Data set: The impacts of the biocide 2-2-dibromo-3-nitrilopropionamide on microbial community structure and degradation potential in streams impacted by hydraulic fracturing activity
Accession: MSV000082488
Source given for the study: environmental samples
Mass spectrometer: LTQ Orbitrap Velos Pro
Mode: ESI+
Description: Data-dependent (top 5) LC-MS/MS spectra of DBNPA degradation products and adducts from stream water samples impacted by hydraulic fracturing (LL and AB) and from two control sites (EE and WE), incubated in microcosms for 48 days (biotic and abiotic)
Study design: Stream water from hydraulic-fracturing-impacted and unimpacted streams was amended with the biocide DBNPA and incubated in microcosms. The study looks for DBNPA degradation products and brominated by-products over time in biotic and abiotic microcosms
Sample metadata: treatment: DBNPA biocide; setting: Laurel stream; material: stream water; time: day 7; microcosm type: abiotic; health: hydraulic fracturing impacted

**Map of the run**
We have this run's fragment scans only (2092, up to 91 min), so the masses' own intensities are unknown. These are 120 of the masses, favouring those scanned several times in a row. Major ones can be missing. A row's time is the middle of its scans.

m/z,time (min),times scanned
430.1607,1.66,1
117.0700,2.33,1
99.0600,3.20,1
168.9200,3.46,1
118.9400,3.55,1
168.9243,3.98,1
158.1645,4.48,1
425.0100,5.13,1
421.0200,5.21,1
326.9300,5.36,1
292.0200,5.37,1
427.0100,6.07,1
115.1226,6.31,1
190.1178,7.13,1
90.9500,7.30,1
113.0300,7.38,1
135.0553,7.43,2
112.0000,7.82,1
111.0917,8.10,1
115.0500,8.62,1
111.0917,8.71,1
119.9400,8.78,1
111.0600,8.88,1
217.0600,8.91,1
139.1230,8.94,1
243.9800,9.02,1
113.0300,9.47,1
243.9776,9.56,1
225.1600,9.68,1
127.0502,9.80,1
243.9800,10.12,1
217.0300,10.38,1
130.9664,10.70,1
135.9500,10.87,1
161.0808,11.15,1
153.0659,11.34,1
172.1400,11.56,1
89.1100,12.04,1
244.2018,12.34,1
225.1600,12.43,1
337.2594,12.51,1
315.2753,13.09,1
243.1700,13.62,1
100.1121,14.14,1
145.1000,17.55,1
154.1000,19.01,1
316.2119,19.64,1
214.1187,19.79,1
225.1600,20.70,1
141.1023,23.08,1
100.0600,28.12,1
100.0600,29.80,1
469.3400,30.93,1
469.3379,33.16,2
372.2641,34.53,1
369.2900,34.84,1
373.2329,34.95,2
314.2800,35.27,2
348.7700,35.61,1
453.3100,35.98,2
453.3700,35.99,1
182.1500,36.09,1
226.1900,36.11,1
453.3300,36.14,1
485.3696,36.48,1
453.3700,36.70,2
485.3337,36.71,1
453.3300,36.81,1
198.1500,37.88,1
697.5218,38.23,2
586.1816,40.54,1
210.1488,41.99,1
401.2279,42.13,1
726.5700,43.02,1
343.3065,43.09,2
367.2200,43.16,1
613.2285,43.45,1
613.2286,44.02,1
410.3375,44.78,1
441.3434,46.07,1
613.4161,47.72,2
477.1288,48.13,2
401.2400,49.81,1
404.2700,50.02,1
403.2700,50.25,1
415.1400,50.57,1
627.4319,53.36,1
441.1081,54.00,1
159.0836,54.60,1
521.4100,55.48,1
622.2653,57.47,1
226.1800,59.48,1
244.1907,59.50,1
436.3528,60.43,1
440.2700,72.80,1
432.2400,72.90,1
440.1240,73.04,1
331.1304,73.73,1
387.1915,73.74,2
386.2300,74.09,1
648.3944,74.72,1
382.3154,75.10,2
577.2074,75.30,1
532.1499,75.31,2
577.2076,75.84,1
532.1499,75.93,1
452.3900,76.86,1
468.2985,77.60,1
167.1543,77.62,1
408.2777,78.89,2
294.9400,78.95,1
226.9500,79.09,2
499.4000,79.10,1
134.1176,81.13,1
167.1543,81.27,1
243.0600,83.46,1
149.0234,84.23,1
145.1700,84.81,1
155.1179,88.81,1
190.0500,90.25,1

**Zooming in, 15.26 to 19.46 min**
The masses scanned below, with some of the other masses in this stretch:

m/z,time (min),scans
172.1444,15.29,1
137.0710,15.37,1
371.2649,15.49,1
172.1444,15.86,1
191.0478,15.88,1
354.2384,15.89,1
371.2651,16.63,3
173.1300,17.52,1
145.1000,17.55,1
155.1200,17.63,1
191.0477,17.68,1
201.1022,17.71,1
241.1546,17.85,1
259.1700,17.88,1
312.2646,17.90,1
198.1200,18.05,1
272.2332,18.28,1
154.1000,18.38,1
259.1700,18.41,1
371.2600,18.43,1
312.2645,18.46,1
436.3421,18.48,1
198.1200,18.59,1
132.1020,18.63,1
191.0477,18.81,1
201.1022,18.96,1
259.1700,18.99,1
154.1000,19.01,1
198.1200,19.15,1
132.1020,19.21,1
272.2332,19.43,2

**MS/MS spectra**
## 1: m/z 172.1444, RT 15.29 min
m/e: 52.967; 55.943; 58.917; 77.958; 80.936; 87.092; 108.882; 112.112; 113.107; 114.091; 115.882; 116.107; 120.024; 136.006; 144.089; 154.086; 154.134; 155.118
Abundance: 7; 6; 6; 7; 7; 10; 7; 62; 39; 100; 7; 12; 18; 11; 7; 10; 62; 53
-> C8H18N3O+; most likely C8H17N3O as [M+H]+. No structure assigned. Estimated probability 0.85.
Annotated peaks: m/z 87.092 C4H11N2+ loss of C4H7NO; m/z 112.112 C7H14N+ loss of CH4N2O; m/z 113.107 C6H13N2+ loss of C2H5NO; m/z 114.091 C6H12NO+ loss of C2H6N2; m/z 116.107 C6H14NO+ loss of C2H4N2; m/z 154.134 C8H16N3+ loss of H2O; m/z 155.118 C8H15N2O+ loss of NH3
Structure candidates for C8H17N3O [M+H]+, most likely first: CC(=N)NCCCCNC(C)=O (in silico) (0.12); 2-(6-oxoheptyl)guanidine, CC(=O)CCCCCN=C(N)N (0.03); not listed (0.85)

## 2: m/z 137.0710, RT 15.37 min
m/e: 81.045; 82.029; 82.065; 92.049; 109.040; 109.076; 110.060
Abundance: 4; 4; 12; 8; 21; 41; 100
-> Ion formula C7H9N2O+; adduct and structure open. Estimated probability 1.00.
Annotated peaks: m/z 82.065 C5H8N+ loss of C2HNO; m/z 92.049 C6H6N+ loss of CH3NO; m/z 109.040 C5H5N2O+ loss of C2H4; m/z 109.076 C6H9N2+ loss of CO; m/z 110.060 C6H8NO+ loss of HCN

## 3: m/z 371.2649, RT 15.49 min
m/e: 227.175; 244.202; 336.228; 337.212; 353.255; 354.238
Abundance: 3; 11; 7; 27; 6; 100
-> [M+H]+ of C18H34N4O4; a weak lead is N'-[6-[(6-amino-6-oxohexanoyl)amino]hexyl]hexanediamide, NC(=O)CCCCC(=O)NCCCCCCNC(=O)CCCCC(N)=O or something close to it. Estimated probability 0.50.
Annotated peaks: m/z 244.202 C12H26N3O2+ loss of C6H9NO2; m/z 336.228 C18H30N3O3+ loss of H2O + NH3; m/z 353.255 C18H33N4O3+ loss of H2O; m/z 354.238 C18H32N3O4+ loss of NH3
Structure candidates for C18H34N4O4 [M+H]+, most likely first: N'-[6-[(6-amino-6-oxohexanoyl)amino]hexyl]hexanediamide, NC(=O)CCCCC(=O)NCCCCCCNC(=O)CCCCC(N)=O (0.23); not listed (0.77)

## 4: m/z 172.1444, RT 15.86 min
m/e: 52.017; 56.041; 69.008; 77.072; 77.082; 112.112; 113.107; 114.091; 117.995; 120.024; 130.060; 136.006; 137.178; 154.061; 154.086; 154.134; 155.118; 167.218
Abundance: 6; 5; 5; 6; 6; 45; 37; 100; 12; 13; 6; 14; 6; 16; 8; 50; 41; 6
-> C8H18N3O+; most likely C8H17N3O as [M+H]+. No structure assigned. Estimated probability 0.85.
Annotated peaks: m/z 69.008 C2HN2O+; m/z 77.072 C2H9N2O+ loss of C6H9N; m/z 112.112 C7H14N+ loss of CH4N2O; m/z 113.107 C6H13N2+ loss of C2H5NO; m/z 114.091 C6H12NO+ loss of C2H6N2; m/z 154.134 C8H16N3+ loss of H2O; m/z 155.118 C8H15N2O+ loss of NH3
Structure candidates for C8H17N3O [M+H]+, most likely first: CC(=N)NCCCCNC(C)=O (in silico) (0.12); 2-(6-oxoheptyl)guanidine, CC(=O)CCCCCN=C(N)N (0.03); not listed (0.85)

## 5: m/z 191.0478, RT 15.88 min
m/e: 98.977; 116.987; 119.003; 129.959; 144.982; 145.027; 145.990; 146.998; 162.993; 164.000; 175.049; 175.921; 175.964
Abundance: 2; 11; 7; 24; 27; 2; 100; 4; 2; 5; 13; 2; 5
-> Likely metal adduct ion. Estimated probability 0.59.

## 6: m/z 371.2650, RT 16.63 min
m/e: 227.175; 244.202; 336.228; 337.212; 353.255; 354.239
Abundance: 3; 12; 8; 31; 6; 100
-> [M+H]+ of C18H34N4O4; a weak lead is N'-[6-[(6-amino-6-oxohexanoyl)amino]hexyl]hexanediamide, NC(=O)CCCCC(=O)NCCCCCCNC(=O)CCCCC(N)=O or something close to it. Estimated probability 0.50.
Annotated peaks: m/z 244.202 C12H26N3O2+ loss of C6H9NO2; m/z 336.228 C18H30N3O3+ loss of H2O + NH3; m/z 353.255 C18H33N4O3+ loss of H2O; m/z 354.239 C18H32N3O4+ loss of NH3
Structure candidates for C18H34N4O4 [M+H]+, most likely first: N'-[6-[(6-amino-6-oxohexanoyl)amino]hexyl]hexanediamide, NC(=O)CCCCC(=O)NCCCCCCNC(=O)CCCCC(N)=O (0.23); not listed (0.77)

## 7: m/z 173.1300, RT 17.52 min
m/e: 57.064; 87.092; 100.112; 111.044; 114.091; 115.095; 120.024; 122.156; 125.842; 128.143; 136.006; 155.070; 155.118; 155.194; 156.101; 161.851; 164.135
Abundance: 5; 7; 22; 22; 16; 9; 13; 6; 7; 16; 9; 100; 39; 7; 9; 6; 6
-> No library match. Formula: undetermined. Fragments with one fitting formula: 100.112 C6H14N+, 87.092 C4H11N2+.

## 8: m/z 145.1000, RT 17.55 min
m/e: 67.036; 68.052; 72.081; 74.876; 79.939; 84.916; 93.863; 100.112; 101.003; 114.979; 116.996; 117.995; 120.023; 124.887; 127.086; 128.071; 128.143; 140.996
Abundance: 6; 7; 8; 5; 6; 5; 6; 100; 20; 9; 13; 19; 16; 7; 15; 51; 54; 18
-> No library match. Formula: undetermined.

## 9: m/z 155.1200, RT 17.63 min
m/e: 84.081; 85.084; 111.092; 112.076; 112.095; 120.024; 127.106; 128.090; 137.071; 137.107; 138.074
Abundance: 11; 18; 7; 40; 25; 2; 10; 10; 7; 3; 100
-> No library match. Formula: undetermined.

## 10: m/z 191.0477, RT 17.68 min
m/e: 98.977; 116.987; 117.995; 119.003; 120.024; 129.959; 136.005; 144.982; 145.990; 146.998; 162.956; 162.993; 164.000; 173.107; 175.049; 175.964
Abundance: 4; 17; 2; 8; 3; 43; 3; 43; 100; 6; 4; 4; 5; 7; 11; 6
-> Likely metal adduct ion. Estimated probability 0.59.

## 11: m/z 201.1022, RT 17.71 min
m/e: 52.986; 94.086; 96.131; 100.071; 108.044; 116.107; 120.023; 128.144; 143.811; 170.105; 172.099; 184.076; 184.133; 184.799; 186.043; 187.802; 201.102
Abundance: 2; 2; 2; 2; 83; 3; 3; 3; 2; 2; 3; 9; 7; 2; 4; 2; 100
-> Tentatively 4,4`-Oxydianiline, Nc1ccc(Oc2ccc(N)cc2)cc1 (C12H12N2O, [M+H]+). Estimated probability 0.53. Likely class: Benzene and substituted derivatives. This scan alone may not settle the call.
Annotated peaks: m/z 108.044 C6H6NO+ loss of C6H7N; m/z 184.076 C12H10NO+ loss of NH3; m/z 201.102 C12H13N2O+ precursor
Structure candidates for C12H12N2O [M+H]+, most likely first: 4,4`-Oxydianiline, Nc1ccc(Oc2ccc(N)cc2)cc1 (0.53); not listed (0.47)

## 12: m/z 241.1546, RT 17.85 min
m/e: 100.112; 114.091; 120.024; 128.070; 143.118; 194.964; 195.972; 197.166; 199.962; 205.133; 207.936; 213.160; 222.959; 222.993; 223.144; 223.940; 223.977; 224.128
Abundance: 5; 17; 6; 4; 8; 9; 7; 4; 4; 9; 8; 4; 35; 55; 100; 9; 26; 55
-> C12H21N2O3+; most likely C12H20N2O3 as [M+H]+. No structure assigned. Estimated probability 0.86.
Annotated peaks: m/z 100.112 C6H14N+ loss of C6H7NO3; m/z 114.091 C6H12NO+ loss of C6H9NO2; m/z 143.118 C7H15N2O+ loss of C5H6O2; m/z 205.133 C12H17N2O+ loss of 2 H2O; m/z 223.144 C12H19N2O2+ loss of H2O; m/z 224.128 C12H18NO3+ loss of NH3

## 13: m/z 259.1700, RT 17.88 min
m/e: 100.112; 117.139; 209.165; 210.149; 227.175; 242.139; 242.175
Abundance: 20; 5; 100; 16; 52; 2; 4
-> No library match. Formula: undetermined. Fragments with one fitting formula: 117.139 C6H17N2+, 100.112 C6H14N+.

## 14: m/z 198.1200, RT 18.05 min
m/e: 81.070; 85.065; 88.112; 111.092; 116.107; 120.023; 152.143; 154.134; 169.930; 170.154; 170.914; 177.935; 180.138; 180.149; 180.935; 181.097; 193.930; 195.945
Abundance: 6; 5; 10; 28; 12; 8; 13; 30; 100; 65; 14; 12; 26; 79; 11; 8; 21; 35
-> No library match. Formula: undetermined. Fragments with one fitting formula: 152.143 C10H18N+, 88.112 C5H14N+.

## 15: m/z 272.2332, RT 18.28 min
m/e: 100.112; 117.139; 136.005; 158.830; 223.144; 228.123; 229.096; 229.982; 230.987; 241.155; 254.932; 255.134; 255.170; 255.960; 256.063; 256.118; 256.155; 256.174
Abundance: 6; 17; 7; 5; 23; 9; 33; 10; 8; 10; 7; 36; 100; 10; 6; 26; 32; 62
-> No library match. Formula: undetermined. Fragments with one fitting formula: 117.139 C6H17N2+, 100.112 C6H14N+.

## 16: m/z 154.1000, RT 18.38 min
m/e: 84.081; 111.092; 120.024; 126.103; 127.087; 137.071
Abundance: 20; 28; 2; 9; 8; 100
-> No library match. Formula: undetermined.

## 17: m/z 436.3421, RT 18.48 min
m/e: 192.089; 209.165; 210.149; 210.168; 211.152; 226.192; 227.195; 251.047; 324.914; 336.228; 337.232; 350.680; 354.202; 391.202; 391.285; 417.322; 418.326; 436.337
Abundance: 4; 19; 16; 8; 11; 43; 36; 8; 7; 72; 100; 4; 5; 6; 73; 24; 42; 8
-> Tentative composition C26H46NO4+. This scan alone may not settle the call. Estimated probability 0.68.
Annotated peaks: m/z 210.149 C12H20NO2+; m/z 336.228 C20H32O4+•; m/z 391.285 C24H39O4+ loss of C2H7N; m/z 417.322 C26H43NO3+•
Structure candidates for C26H42O4 [M+NH4]+, most likely first: Maxacalcitol, C=C1C(=CC=C2CCCC3(C)C2CCC3C(C)OCCC(C)(C)O)CC(O)CC1O (0.19); not listed (0.81)

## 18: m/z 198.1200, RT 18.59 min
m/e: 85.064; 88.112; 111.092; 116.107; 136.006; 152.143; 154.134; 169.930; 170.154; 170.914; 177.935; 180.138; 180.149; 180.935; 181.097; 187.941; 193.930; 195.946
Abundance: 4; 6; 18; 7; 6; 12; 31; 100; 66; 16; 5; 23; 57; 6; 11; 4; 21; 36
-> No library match. Formula: undetermined. Fragments with one fitting formula: 152.143 C10H18N+, 88.112 C5H14N+.

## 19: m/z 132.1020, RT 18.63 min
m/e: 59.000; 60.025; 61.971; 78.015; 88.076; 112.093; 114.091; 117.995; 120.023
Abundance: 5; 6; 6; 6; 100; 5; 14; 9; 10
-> C6H14NO2+; most likely C6H13NO2 as [M+H]+. No structure assigned. Estimated probability 0.85.
Annotated peaks: m/z 88.076 C4H10NO+ loss of C2H4O; m/z 114.091 C6H12NO+ loss of H2O
Structure candidates for C6H13NO2 [M+H]+, most likely first: 4-(2-Hydroxyethyl)morpholine, OCCN1CCOCC1 (0.41); not listed (0.59)

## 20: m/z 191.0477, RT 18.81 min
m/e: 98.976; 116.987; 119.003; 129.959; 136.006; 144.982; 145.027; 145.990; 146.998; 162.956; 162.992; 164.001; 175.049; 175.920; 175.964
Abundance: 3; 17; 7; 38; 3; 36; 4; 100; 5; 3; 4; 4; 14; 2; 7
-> Likely metal adduct ion. Estimated probability 0.59.

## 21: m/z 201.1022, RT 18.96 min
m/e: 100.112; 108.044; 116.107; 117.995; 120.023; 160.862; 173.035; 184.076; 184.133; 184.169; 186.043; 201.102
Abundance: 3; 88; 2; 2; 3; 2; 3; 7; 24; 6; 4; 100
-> Tentatively 4,4`-Oxydianiline, Nc1ccc(Oc2ccc(N)cc2)cc1 (C12H12N2O, [M+H]+). The call may need more than this one scan. Estimated probability 0.64.
Annotated peaks: m/z 108.044 C6H6NO+ loss of C6H7N; m/z 184.076 C12H10NO+ loss of NH3; m/z 201.102 C12H13N2O+ precursor
Structure candidates for C12H12N2O [M+H]+, most likely first: 4,4`-Oxydianiline, Nc1ccc(Oc2ccc(N)cc2)cc1 (0.64); not listed (0.36)

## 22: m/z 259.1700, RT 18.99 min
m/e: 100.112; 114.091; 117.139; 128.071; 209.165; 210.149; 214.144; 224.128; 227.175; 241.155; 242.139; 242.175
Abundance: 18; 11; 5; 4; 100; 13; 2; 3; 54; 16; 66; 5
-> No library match. Formula: undetermined. Fragments with one fitting formula: 117.139 C6H17N2+, 100.112 C6H14N+.

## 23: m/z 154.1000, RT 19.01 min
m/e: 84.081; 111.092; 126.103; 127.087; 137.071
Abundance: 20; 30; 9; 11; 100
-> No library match. Formula: undetermined.

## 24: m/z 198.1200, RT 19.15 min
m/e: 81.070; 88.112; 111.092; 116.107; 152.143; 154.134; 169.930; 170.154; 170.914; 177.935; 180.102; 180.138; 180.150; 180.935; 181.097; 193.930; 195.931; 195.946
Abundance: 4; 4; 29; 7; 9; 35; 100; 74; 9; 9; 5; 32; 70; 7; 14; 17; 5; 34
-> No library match. Formula: undetermined. Fragments with one fitting formula: 152.143 C10H18N+.

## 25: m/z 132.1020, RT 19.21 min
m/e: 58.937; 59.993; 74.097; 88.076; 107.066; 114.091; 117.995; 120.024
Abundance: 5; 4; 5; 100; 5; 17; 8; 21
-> C6H14NO2+; most likely C6H13NO2 as [M+H]+. No structure assigned. Estimated probability 0.86.
Annotated peaks: m/z 74.097 C4H12N+ loss of C2H2O2; m/z 88.076 C4H10NO+ loss of C2H4O; m/z 114.091 C6H12NO+ loss of H2O
Structure candidates for C6H13NO2 [M+H]+, most likely first: 4-(2-Hydroxyethyl)morpholine, OCCN1CCOCC1 (0.41); not listed (0.59)

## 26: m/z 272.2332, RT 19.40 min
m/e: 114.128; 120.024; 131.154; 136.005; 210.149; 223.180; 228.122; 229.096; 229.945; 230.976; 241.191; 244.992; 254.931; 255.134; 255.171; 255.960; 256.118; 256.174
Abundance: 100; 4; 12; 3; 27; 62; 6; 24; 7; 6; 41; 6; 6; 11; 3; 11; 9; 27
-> Tentative composition C14H30N3O2+. Estimated probability 0.61.
Annotated peaks: m/z 114.128 C7H16N+ loss of C7H14N2O2; m/z 131.154 C7H19N2+ loss of C7H11NO2; m/z 223.180 C13H23N2O+; m/z 241.191 C13H25N2O2+ loss of CH5N
Structure candidates for C14H29N3O2 [M+H]+, most likely first: N-methyl-N'-[6-(methylamino)hexyl]hexanediamide, CNCCCCCCNC(=O)CCCCC(=O)NC (0.18); not listed (0.82)

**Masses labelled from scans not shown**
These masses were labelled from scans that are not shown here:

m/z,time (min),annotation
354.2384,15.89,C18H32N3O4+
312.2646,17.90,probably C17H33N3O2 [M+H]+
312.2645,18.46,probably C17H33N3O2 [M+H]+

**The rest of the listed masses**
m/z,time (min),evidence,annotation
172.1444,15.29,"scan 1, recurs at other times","probably C8H17N3O [M+H]+ (perhaps background, or a peak's tail)"
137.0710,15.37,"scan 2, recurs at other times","C7H9N2O+ (perhaps background, or a peak's tail)"
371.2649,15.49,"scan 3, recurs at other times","tentatively N'-[6-[(6-amino-6-oxohexanoyl)amino]hexyl]hexanediamide or an isomer, C18H34N4O4 [M+H]+, usually a lab contaminant (perhaps background, or a peak's tail)"
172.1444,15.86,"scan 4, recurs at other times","probably C8H17N3O [M+H]+ (perhaps background, or a peak's tail)"
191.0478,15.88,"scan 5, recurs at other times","probably a metal adduct ion (perhaps background, or a peak's tail)"
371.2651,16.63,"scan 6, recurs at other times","tentatively N'-[6-[(6-amino-6-oxohexanoyl)amino]hexyl]hexanediamide or an isomer, C18H34N4O4 [M+H]+, usually a lab contaminant (perhaps background, or a peak's tail)"
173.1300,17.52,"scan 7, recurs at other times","unknown (perhaps background, or a peak's tail)"
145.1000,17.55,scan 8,unknown
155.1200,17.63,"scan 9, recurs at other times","unknown (perhaps background, or a peak's tail)"
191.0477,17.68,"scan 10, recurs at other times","probably a metal adduct ion (perhaps background, or a peak's tail)"
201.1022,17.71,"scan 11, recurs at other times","tentatively 4,4`-Oxydianiline, C12H12N2O [M+H]+, usually a lab contaminant (perhaps background, or a peak's tail)"
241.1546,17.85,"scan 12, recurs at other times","probably C12H20N2O3 [M+H]+ (perhaps background, or a peak's tail)"
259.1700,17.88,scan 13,unknown
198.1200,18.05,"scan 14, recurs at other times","unknown (perhaps background, or a peak's tail)"
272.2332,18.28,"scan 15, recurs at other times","unknown (perhaps background, or a peak's tail)"
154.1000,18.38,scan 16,unknown
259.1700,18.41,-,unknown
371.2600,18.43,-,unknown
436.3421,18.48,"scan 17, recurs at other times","tentatively C26H46NO4+ (perhaps background, or a peak's tail)"
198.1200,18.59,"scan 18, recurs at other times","unknown (perhaps background, or a peak's tail)"
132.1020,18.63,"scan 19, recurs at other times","probably C6H13NO2 [M+H]+ (perhaps background, or a peak's tail)"
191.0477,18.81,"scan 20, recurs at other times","probably a metal adduct ion (perhaps background, or a peak's tail)"
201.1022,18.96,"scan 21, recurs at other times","tentatively 4,4`-Oxydianiline, C12H12N2O [M+H]+, usually a lab contaminant (perhaps background, or a peak's tail)"
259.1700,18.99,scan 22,unknown
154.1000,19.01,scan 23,unknown
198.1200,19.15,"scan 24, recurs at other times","unknown (perhaps background, or a peak's tail)"
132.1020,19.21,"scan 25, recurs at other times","probably C6H13NO2 [M+H]+ (perhaps background, or a peak's tail)"
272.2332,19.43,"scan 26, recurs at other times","tentatively C14H30N3O2+ (perhaps background, or a peak's tail)"